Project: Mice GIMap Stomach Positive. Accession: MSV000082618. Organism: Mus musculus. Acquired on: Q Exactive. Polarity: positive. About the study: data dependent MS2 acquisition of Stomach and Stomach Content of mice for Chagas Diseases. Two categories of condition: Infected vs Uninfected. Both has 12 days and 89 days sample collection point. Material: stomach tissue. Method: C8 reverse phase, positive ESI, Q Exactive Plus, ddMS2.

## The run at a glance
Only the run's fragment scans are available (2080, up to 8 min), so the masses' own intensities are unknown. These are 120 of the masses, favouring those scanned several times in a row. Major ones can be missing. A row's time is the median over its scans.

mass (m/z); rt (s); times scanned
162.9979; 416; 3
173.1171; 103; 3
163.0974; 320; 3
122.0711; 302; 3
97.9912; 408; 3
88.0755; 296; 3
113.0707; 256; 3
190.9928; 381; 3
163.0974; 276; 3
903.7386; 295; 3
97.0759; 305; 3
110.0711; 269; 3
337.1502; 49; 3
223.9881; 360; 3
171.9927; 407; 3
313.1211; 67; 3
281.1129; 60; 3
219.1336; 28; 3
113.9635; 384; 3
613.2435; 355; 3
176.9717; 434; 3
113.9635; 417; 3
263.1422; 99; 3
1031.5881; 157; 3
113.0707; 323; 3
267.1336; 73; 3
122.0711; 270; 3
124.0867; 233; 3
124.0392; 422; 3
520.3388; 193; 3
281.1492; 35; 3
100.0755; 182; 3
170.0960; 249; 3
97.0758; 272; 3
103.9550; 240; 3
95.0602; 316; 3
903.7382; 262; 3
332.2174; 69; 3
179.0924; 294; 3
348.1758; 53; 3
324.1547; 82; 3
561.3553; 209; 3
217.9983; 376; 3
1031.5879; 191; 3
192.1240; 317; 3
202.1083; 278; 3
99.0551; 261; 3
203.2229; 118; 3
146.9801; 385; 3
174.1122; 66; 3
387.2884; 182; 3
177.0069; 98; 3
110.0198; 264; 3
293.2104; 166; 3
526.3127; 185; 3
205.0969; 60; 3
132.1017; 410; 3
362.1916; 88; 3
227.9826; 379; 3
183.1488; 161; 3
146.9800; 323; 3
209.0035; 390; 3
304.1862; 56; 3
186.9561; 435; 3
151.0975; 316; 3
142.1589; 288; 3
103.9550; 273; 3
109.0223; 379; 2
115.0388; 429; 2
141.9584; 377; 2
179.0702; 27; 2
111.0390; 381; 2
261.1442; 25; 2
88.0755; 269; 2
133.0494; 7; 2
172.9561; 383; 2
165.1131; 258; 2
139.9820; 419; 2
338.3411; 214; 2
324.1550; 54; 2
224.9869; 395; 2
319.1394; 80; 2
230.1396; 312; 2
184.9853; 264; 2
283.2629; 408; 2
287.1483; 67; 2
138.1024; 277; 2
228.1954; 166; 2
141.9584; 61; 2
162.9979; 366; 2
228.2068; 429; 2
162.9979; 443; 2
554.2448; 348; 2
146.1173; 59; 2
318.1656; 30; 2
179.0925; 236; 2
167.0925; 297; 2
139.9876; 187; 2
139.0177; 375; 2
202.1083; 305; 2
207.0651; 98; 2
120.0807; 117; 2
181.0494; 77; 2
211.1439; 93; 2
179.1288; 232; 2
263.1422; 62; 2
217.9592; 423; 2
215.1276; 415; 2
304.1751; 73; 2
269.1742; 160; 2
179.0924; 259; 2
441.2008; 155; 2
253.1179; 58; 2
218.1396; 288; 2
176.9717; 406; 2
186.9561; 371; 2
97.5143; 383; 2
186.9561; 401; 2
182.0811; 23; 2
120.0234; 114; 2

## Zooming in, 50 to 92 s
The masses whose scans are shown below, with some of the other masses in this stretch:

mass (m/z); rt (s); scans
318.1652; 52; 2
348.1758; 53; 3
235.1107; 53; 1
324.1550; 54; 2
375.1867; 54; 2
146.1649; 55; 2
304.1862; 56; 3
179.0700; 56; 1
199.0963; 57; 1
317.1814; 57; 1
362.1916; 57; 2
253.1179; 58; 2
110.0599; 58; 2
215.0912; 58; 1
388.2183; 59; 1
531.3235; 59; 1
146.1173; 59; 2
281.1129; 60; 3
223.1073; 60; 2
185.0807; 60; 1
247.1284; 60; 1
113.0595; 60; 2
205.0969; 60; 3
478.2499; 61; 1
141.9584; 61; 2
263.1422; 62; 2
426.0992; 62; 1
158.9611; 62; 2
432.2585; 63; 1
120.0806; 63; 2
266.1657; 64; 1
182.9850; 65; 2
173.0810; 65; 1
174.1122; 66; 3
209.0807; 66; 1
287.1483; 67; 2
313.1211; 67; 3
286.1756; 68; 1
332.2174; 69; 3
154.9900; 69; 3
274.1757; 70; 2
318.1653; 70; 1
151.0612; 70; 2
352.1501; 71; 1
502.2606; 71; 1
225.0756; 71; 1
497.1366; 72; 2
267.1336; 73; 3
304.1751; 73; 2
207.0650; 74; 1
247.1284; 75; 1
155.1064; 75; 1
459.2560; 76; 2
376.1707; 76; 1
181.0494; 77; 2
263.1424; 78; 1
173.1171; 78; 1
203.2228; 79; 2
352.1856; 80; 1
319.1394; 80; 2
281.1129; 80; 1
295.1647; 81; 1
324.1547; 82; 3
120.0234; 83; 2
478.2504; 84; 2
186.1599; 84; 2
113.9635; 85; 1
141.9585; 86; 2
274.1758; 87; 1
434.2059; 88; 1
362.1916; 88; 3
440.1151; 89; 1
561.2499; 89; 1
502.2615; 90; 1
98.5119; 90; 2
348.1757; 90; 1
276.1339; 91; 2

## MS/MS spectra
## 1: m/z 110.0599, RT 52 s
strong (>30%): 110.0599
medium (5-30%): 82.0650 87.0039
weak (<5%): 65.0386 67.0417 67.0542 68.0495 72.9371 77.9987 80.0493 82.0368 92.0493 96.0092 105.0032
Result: Tentative composition C6H8NO+.
Fragment ions: 110.0599: C6H8NO+ precursor | 92.0493: C6H6N+ | 82.0650: C5H8N+ | 80.0493: C5H6N+ | 68.0495: C4H6N+ | 67.0542: C5H7+ | 65.0386: C5H5+

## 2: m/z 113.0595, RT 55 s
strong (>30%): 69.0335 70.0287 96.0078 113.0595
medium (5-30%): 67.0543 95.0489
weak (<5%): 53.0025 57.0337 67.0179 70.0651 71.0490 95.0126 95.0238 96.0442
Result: Tentative composition C6H9O2+. Possibly formed in the source.

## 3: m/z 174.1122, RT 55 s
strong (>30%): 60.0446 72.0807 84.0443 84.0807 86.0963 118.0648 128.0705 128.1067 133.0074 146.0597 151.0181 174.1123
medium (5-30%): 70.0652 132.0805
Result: C8H16NO3+; most likely C8H15NO3 as [M+H]+. No structure assigned.
Candidates for C8H15NO3 [M+H]+, with the chance of each: N-acetyl-l-leucine, CC(=O)NC(CC(C)C)C(=O)O: 0.23 | N-Acetyl-allo-isoleucine, CCC(C)C(NC(C)=O)C(=O)O: 0.06 | N-acetyl-d-norleucine, CCCCC(NC(C)=O)C(=O)O: 0.04 | something else: 0.67
Fragment ions: 174.1123: C8H16NO3+ precursor | 128.1067: C7H14NO+ | 128.0705: C6H10NO2+ | 86.0963: C5H12N+ | 84.0807: C5H10N+ | 84.0443: C4H6NO+ | 72.0807: C4H10N+ | 70.0652: C4H8N+ | 60.0446: C2H6NO+

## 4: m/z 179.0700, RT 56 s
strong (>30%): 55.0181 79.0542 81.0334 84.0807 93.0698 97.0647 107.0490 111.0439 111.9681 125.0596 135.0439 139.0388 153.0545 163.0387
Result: Losses from the precursor: C3H2O3 to 93.0698. Small ions: 153.0545 C8H9O3+, 139.0388 C7H7O3+, 125.0596 C7H9O2+, 111.0439 C6H7O2+, 107.0490 C7H7O+, 97.0647 C6H9O+, 93.0698 C7H9+, 81.0334 C5H5O+, 79.0542 C6H7+, 55.0181 C3H3O+.

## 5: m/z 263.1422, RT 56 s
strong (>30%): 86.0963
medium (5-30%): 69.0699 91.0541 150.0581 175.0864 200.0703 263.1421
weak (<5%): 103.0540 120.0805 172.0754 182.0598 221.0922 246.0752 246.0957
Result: [M+H]+ of C11H22N2O3S; probably Leu-met, CSCCC(NC(=O)C(N)CC(C)C)C(=O)O or a near isomer.
Candidates for C11H22N2O3S [M+H]+, with the chance of each: Leu-met, CSCCC(NC(=O)C(N)CC(C)C)C(=O)O: 0.18 | H-Ile-Met-OH, CCC(C)C(N)C(=O)NC(CCSC)C(=O)O: 0.10 | something else: 0.72
Fragment ions: 263.1421: C11H23N2O3S+ precursor | 150.0581: C5H12NO2S+ | 103.0540: C8H7+ | 91.0541: C7H7+ | 86.0963: C5H12N+ | 69.0699: C5H9+

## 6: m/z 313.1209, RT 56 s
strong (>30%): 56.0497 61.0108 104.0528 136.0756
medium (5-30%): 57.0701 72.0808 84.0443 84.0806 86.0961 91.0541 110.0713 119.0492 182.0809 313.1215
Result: [M+H]+ of C14H20N2O4S; probably Methionyl-tyrosine, CSCCC(N)C(=O)NC(Cc1ccc(O)cc1)C(=O)O or a near isomer.
Fragment ions: 313.1215: C14H21N2O4S+ precursor | 182.0809: C9H12NO3+ | 136.0756: C8H10NO+ | 119.0492: C8H7O+ | 104.0528: C4H10NS+ | 91.0541: C7H7+ | 86.0961: C5H12N+ | 84.0806: C5H10N+ | 84.0443: C4H6NO+ | 72.0808: C4H10N+ | 61.0108: C2H5S+ | 57.0701: C4H9+ | 56.0497: C3H6N+

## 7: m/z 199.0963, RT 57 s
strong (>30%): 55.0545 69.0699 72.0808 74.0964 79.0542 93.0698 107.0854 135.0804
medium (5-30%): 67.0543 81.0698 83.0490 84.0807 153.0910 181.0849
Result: Losses from the precursor: H2O to 181.0849, CH2O2 to 153.0910, CH2O2 + H2O to 135.0804, C5H8O4 to 67.0543. Small ions: 153.0910 C9H13O2+, 135.0804 C9H11O+, 107.0854 C8H11+, 93.0698 C7H9+, 83.0490 C5H7O+, 81.0698 C6H9+, 79.0542 C6H7+, 69.0699 C5H9+, 67.0543 C5H7+, 55.0545 C4H7+.

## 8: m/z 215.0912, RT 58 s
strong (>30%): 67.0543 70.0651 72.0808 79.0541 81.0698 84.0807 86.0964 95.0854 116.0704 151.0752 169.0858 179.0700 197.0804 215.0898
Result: Losses from the precursor: H2O to 197.0804, 2 H2O to 179.0700, CH2O2 to 169.0858, CH2O2 + H2O to 151.0752. Small ions: 95.0854 C7H11+, 84.0807 C5H10N+, 81.0698 C6H9+, 79.0541 C6H7+, 72.0808 C4H10N+, 70.0651 C4H8N+, 67.0543 C5H7+. Commonly read as 84.0807 (lysine or pipecolate immonium), 70.0651 (proline immonium), though other structures fit.

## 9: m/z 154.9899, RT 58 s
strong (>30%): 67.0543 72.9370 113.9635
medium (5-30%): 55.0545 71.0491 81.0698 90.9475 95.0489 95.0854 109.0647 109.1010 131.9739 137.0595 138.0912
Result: Likely iron adduct ion: FeC4H7N2O+.

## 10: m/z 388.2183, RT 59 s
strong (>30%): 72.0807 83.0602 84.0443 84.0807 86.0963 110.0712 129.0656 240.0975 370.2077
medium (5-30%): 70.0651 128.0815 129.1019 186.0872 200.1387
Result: Tentatively Gln-Gln-Leu, CC(C)CC(NC(=O)C(CCC(N)=O)NC(=O)C(N)CCC(N)=O)C(=O)O or a related isomer (C16H29N5O6, [M+H]+). Likely class: Polypeptides.
Candidates for C16H29N5O6 [M+H]+, with the chance of each: Gln-Gln-Leu, CC(C)CC(NC(=O)C(CCC(N)=O)NC(=O)C(N)CCC(N)=O)C(=O)O: 0.43 | Gln-Gln-Ile, CCC(C)C(NC(=O)C(CCC(N)=O)NC(=O)C(N)CCC(N)=O)C(=O)O: 0.10 | something else: 0.47
Fragment ions: 370.2077: C16H28N5O5+ | 240.0975: C10H14N3O4+ | 200.1387: C9H18N3O2+ | 186.0872: C7H12N3O3+ | 129.1019: C6H13N2O+ | 129.0656: C5H9N2O2+ | 128.0815: C5H10N3O+ | 110.0712: C5H8N3+ | 86.0963: C5H12N+ | 84.0807: C5H10N+ | 84.0443: C4H6NO+ | 83.0602: C4H7N2+ | 72.0807: C4H10N+ | 70.0651: C4H8N+

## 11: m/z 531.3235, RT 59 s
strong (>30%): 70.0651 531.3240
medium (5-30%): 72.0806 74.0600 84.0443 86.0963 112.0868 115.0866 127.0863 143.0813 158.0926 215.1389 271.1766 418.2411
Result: C22H43N8O7+; most likely C22H42N8O7 as [M+H]+. No structure assigned.
Candidates for C22H42N8O7 [M+H]+, with the chance of each: CC(C)CC(NC(=O)C(CCCNC(=N)N)NC(=O)C(NC(=O)C(C)NC(=O)C(C)N)C(C)O)C(=O)O (in silico): 0.08 | CCC(C)C(NC(=O)C(CCCNC(=N)N)NC(=O)C(NC(=O)C(C)NC(=O)C(C)N)C(C)O)C(=O)O (in silico): 0.04 | something else: 0.88
Fragment ions: 531.3240: C22H43N8O7+ precursor | 418.2411: C16H32N7O6+ | 271.1766: C12H23N4O3+ | 215.1389: C10H19N2O3+ | 158.0926: C6H12N3O2+ | 143.0813: C6H11N2O2+ | 127.0863: C6H11N2O+ | 115.0866: C5H11N2O+ | 112.0868: C5H10N3+ | 86.0963: C5H12N+ | 84.0443: C4H6NO+ | 74.0600: C3H8NO+ | 72.0806: C4H10N+ | 70.0651: C4H8N+

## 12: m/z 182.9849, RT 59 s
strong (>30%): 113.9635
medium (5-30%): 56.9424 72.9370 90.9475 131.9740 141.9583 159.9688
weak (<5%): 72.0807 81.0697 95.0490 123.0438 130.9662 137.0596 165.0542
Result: Reads as inorganic or metal-containing ion.

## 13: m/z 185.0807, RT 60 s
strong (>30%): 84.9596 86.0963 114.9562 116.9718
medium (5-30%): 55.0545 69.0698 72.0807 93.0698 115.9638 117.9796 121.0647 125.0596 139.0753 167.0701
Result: Losses from the precursor: H2O to 167.0701, CH2O2 to 139.0753, C2H4O2 to 125.0596, CH2O2 + H2O to 121.0647. Small ions: 139.0753 C8H11O2+, 125.0596 C7H9O2+, 121.0647 C8H9O+, 93.0698 C7H9+, 69.0698 C5H9+, 55.0545 C4H7+.

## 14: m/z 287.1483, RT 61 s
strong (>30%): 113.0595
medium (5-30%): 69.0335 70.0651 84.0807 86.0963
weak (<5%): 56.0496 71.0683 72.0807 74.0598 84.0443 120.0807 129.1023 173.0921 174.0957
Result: Small ions: 113.0595 C6H9O2+, 86.0963 C5H12N+, 84.0807 C5H10N+, 70.0651 C4H8N+, 69.0335 C4H5O+. Commonly read as 70.0651 (proline immonium), though other structures fit.

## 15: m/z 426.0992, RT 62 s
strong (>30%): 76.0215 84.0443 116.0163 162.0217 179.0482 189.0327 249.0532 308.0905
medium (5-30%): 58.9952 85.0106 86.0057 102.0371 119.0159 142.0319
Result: C14H24N3O8S2+; most likely C14H23N3O8S2 as [M+H]+. No structure assigned.
Candidates for C14H23N3O8S2 [M+H]+, with the chance of each: CSC(CC(=O)O)SCC(NC(=O)CCC(N)C(=O)O)C(=O)NCC(=O)O (in silico): 0.22 | something else: 0.78
Fragment ions: 308.0905: C10H18N3O6S+ | 249.0532: C8H13N2O5S+ | 162.0217: C5H8NO3S+ | 142.0319: C6H8NOS+ | 119.0159: C4H7O2S+ | 116.0163: C4H6NOS+ | 102.0371: C4H8NS+ | 86.0057: C3H4NS+ | 85.0106: C4H5S+ | 84.0443: C4H6NO+ | 76.0215: C2H6NS+ | 58.9952: C2H3S+

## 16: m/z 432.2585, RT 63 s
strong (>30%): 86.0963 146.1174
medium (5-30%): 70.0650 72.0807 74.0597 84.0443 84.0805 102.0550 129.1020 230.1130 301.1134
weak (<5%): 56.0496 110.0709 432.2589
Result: Small ions: 146.1174 C7H16NO2+, 129.1020 C6H13N2O+, 102.0550 C4H8NO2+, 86.0963 C5H12N+, 84.0805 C5H10N+, 84.0443 C4H6NO+, 74.0597 C3H8NO+, 72.0807 C4H10N+, 70.0650 C4H8N+. Commonly read as 86.0963 (leucine or isoleucine immonium), though other structures fit.

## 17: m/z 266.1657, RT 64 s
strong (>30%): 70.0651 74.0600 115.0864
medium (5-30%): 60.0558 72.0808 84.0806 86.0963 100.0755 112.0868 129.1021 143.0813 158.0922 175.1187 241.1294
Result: Small ions: 129.1021 C6H13N2O+, 115.0864 C5H11N2O+, 86.0963 C5H12N+, 84.0806 C5H10N+, 72.0808 C4H10N+, 70.0651 C4H8N+. Commonly read as 86.0963 (leucine or isoleucine immonium), 70.0651 (proline immonium), though other structures fit.

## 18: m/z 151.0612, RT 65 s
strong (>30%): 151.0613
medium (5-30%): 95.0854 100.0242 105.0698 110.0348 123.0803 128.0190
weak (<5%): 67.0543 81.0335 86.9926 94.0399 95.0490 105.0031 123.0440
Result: The ion is C6H7N4O+.

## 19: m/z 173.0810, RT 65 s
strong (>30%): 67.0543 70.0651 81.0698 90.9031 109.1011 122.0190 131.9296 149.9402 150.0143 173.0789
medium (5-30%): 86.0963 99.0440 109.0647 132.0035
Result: Losses from the precursor: CH2O2 + H2O to 109.0647. Small ions: 109.0647 C7H9O+, 99.0440 C5H7O2+, 81.0698 C6H9+, 70.0651 C4H8N+, 67.0543 C5H7+. Commonly read as 70.0651 (proline immonium), though other structures fit.

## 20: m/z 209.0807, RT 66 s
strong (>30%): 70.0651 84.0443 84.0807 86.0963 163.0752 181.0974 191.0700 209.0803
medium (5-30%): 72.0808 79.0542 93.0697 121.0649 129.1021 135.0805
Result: Losses from the precursor: H2O to 191.0700, CH2O2 to 163.0752, C2H2O3 to 135.0805. Small ions: 135.0805 C9H11O+, 129.1021 C6H13N2O+, 121.0649 C8H9O+, 93.0697 C7H9+, 84.0443 C4H6NO+, 79.0542 C6H7+, 72.0808 C4H10N+, 70.0651 C4H8N+. Commonly read as 84.0443 (glutamate or glutamine fragment), 70.0651 (proline immonium), though other structures fit.

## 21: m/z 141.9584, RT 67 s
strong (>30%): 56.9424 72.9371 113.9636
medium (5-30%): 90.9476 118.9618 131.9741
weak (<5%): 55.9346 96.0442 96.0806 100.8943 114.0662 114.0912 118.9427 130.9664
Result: Reads as inorganic or metal-containing ion.

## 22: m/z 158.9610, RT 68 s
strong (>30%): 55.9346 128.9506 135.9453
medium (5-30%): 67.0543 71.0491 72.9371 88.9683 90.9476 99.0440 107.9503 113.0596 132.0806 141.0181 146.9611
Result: Reads as inorganic or metal-containing ion.

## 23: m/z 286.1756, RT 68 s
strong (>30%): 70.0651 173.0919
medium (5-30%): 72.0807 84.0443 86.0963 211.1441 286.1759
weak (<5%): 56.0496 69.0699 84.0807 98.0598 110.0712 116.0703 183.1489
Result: Tentatively Ile-Pro-Gly, CCC(C)C(N)C(=O)N1CCCC1C(=O)NCC(=O)O or a related isomer (C13H23N3O4, [M+H]+).
Fragment ions: 286.1759: C13H24N3O4+ precursor | 211.1441: C11H19N2O2+ | 173.0919: C7H13N2O3+ | 116.0703: C5H10NO2+ | 86.0963: C5H12N+ | 84.0443: C4H6NO+ | 72.0807: C4H10N+ | 70.0651: C4H8N+

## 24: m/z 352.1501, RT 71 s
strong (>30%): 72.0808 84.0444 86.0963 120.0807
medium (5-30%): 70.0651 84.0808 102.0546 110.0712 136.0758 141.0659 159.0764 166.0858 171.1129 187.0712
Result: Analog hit: Glu-Val-Phe | CC(C)C(NC(=O)C(N)CCC(=O)O)C(=O)NC(Cc1ccccc1)C(=O)O | [M+H]+ | delta -42.0470 | -C3H6. Formula C16H21N3O6, [M+H]+. The formula is firmer than the structure.
Fragment ions: 187.0712: C7H11N2O4+ | 171.1129: C8H15N2O2+ | 166.0858: C9H12NO2+ | 159.0764: C6H11N2O3+ | 141.0659: C6H9N2O2+ | 136.0758: C8H10NO+ | 120.0807: C8H10N+ | 110.0712: C5H8N3+ | 102.0546: C4H8NO2+ | 86.0963: C5H12N+ | 84.0808: C5H10N+ | 84.0444: C4H6NO+ | 72.0808: C4H10N+ | 70.0651: C4H8N+

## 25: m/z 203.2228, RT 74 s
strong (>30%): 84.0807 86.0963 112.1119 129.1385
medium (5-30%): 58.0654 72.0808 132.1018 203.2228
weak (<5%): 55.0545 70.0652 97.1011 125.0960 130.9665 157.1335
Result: The ion is C10H27N4+. Likely class: Organonitrogen compounds.
Fragment ions: 203.2228: C10H27N4+ precursor | 129.1385: C7H17N2+ | 86.0963: C5H12N+ | 84.0807: C5H10N+ | 72.0808: C4H10N+ | 58.0654: C3H8N+ | 55.0545: C4H7+

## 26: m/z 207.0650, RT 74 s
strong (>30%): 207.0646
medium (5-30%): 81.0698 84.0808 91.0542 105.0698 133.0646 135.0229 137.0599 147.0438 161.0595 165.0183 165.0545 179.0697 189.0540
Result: Losses from the precursor: H2O to 189.0540, C2H2O to 165.0545, CH2O2 to 161.0595, C2H2O3 to 133.0646. Small ions: 137.0599 C8H9O2+, 105.0698 C8H9+, 91.0542 C7H7+, 81.0698 C6H9+. Commonly read as 91.0542 (benzyl or tropylium), though other structures fit.

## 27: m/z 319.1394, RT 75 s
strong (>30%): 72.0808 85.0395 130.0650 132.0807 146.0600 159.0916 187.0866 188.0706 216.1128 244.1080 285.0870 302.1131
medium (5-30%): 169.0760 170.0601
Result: [M+H]+ of C15H18N4O4; probably Asn-Trp, NC(=O)CC(N)C(=O)NC(Cc1c[nH]c2ccccc12)C(=O)O or a near isomer.
Fragment ions: 302.1131: C15H16N3O4+ | 244.1080: C13H14N3O2+ | 216.1128: C12H14N3O+ | 188.0706: C11H10NO2+ | 187.0866: C11H11N2O+ | 170.0601: C11H8NO+ | 169.0760: C11H9N2+ | 159.0916: C10H11N2+ | 146.0600: C9H8NO+ | 132.0807: C9H10N+ | 130.0650: C9H8N+ | 85.0395: C3H5N2O+ | 72.0808: C4H10N+

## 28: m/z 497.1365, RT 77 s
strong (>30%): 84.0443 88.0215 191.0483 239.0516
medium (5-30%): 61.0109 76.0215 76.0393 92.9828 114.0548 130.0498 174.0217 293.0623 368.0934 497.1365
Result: Losses from the precursor: C5H7NO3 to 368.0934. Small ions: 130.0498 C5H8NO3+, 114.0548 C5H8NO2+, 84.0443 C4H6NO+, 76.0393 C2H6NO2+. Commonly read as 84.0443 (glutamate or glutamine fragment), though other structures fit. Formula candidates: C25H25N2O7S+ 0.33; C17H29N4O9S2+ 0.25.

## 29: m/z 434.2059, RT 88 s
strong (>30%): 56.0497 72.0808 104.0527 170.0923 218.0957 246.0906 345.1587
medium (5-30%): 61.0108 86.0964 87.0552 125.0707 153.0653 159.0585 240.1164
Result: C17H32N5O6S+; most likely C17H31N5O6S as [M+H]+. No structure assigned.
Candidates for C17H31N5O6S [M+H]+, with the chance of each: CSCCC(NC(=O)C(N)CC(N)=O)C(=O)NC(C(=O)NC(C)C(=O)O)C(C)C (in silico): 0.18 | something else: 0.82
Fragment ions: 345.1587: C14H25N4O4S+ | 246.0906: C9H16N3O3S+ | 240.1164: C11H18N3OS+ | 170.0923: C7H12N3O2+ | 159.0585: C6H11N2OS+ | 153.0653: C7H9N2O2+ | 125.0707: C6H9N2O+ | 104.0527: C4H10NS+ | 87.0552: C3H7N2O+ | 86.0964: C5H12N+ | 72.0808: C4H10N+ | 61.0108: C2H5S+ | 56.0497: C3H6N+

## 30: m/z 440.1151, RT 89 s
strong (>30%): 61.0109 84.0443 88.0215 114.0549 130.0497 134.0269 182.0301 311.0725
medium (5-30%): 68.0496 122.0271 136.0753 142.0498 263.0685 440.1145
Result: Losses from the precursor: C5H7NO3 to 311.0725. Small ions: 142.0498 C6H8NO3+, 136.0753 C8H10NO+, 130.0497 C5H8NO3+, 114.0549 C5H8NO2+, 84.0443 C4H6NO+, 68.0496 C4H6N+. Commonly read as 84.0443 (glutamate or glutamine fragment), though other structures fit. Formula candidates: C15H26N3O8S2+ 0.46.

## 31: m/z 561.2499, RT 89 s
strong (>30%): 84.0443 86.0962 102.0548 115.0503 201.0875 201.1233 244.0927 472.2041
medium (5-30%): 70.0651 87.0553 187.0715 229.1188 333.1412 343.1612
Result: Small ions: 115.0503 C4H7N2O2+, 102.0548 C4H8NO2+, 87.0553 C3H7N2O+, 86.0962 C5H12N+, 84.0443 C4H6NO+, 70.0651 C4H8N+. Commonly read as 86.0962 (leucine or isoleucine immonium), 84.0443 (glutamate or glutamine fragment), 70.0651 (proline immonium), though other structures fit. Formula candidates: C22H37N6O11+ 0.20.

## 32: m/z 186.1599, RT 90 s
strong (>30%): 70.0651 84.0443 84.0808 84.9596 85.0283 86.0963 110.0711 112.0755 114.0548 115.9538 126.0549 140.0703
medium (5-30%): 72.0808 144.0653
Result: Tentative composition C9H20N3O+. The call may need more than this one scan.

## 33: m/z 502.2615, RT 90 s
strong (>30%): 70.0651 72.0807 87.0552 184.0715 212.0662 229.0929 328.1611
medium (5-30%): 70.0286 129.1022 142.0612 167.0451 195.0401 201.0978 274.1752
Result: Small ions: 142.0612 C5H8N3O2+, 129.1022 C6H13N2O+, 87.0552 C3H7N2O+, 72.0807 C4H10N+, 70.0651 C4H8N+, 70.0286 C3H4NO+. Commonly read as 70.0651 (proline immonium), though other structures fit.

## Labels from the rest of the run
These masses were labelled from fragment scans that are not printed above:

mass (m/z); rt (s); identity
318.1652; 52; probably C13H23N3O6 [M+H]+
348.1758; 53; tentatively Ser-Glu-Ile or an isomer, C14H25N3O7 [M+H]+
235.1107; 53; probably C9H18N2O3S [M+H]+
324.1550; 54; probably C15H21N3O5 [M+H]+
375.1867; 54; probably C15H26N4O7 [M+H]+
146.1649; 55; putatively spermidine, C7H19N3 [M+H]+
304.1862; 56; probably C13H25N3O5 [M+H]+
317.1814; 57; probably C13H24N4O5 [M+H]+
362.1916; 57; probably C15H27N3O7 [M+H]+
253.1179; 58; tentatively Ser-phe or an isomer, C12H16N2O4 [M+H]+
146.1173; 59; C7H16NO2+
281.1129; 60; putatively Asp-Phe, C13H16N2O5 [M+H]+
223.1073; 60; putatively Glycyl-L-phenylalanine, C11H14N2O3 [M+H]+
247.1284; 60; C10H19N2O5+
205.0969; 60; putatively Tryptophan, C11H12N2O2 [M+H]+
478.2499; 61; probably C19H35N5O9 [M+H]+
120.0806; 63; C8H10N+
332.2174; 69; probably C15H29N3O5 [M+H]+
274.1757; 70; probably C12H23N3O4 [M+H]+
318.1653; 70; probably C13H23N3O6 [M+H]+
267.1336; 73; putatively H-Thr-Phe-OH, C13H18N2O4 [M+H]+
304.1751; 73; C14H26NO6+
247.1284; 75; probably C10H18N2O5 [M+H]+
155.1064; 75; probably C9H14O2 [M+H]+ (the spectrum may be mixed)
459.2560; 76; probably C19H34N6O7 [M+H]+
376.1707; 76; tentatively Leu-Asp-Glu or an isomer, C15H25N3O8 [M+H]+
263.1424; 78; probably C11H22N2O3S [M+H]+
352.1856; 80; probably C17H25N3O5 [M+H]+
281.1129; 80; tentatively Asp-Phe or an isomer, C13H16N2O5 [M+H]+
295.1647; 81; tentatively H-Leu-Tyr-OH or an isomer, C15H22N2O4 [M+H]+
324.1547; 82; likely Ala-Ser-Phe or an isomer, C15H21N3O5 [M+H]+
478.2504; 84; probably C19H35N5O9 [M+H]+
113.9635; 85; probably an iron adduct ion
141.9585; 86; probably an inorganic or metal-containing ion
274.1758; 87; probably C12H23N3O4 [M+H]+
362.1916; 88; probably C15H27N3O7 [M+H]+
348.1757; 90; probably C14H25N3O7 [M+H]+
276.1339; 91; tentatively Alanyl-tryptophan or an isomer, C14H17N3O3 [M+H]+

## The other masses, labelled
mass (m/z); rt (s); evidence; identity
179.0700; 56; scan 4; no label
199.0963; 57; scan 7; no label
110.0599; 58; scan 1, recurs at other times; tentatively C6H8NO+ (perhaps background, or a peak's tail)
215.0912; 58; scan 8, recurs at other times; no label (perhaps background, or a peak's tail)
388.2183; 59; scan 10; tentatively Gln-Gln-Leu or an isomer, C16H29N5O6 [M+H]+
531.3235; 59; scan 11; probably C22H42N8O7 [M+H]+
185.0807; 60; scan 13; no label
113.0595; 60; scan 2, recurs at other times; tentatively C6H9O2+ (perhaps background, or a peak's tail)
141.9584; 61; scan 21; probably an inorganic or metal-containing ion
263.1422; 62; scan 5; likely Leu-met or an isomer, C11H22N2O3S [M+H]+
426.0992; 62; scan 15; probably C14H23N3O8S2 [M+H]+
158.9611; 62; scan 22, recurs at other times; probably an inorganic or metal-containing ion (perhaps background, or a peak's tail)
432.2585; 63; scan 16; no label
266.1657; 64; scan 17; no label
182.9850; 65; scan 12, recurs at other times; probably an inorganic or metal-containing ion (perhaps background, or a peak's tail)
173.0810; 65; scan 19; no label
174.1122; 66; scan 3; probably C8H15NO3 [M+H]+
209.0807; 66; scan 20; no label
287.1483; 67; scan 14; no label
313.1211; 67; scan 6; likely Methionyl-tyrosine or an isomer, C14H20N2O4S [M+H]+
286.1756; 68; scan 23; tentatively Ile-Pro-Gly or an isomer, C13H23N3O4 [M+H]+
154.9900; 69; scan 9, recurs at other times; probably an iron adduct ion (perhaps background, or a peak's tail)
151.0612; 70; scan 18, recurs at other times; probably C6H7N4O+ (perhaps background, or a peak's tail)
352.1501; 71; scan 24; probably C16H21N3O6 [M+H]+
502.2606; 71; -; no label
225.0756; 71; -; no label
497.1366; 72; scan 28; no label
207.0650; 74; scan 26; no label
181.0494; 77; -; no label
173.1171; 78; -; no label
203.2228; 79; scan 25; C10H27N4+
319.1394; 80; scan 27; likely Asn-Trp or an isomer, C15H18N4O4 [M+H]+
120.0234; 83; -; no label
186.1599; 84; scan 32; tentatively C9H20N3O+
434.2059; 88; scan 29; probably C17H31N5O6S [M+H]+
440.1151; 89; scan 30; no label
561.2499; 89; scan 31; no label
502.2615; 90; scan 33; no label
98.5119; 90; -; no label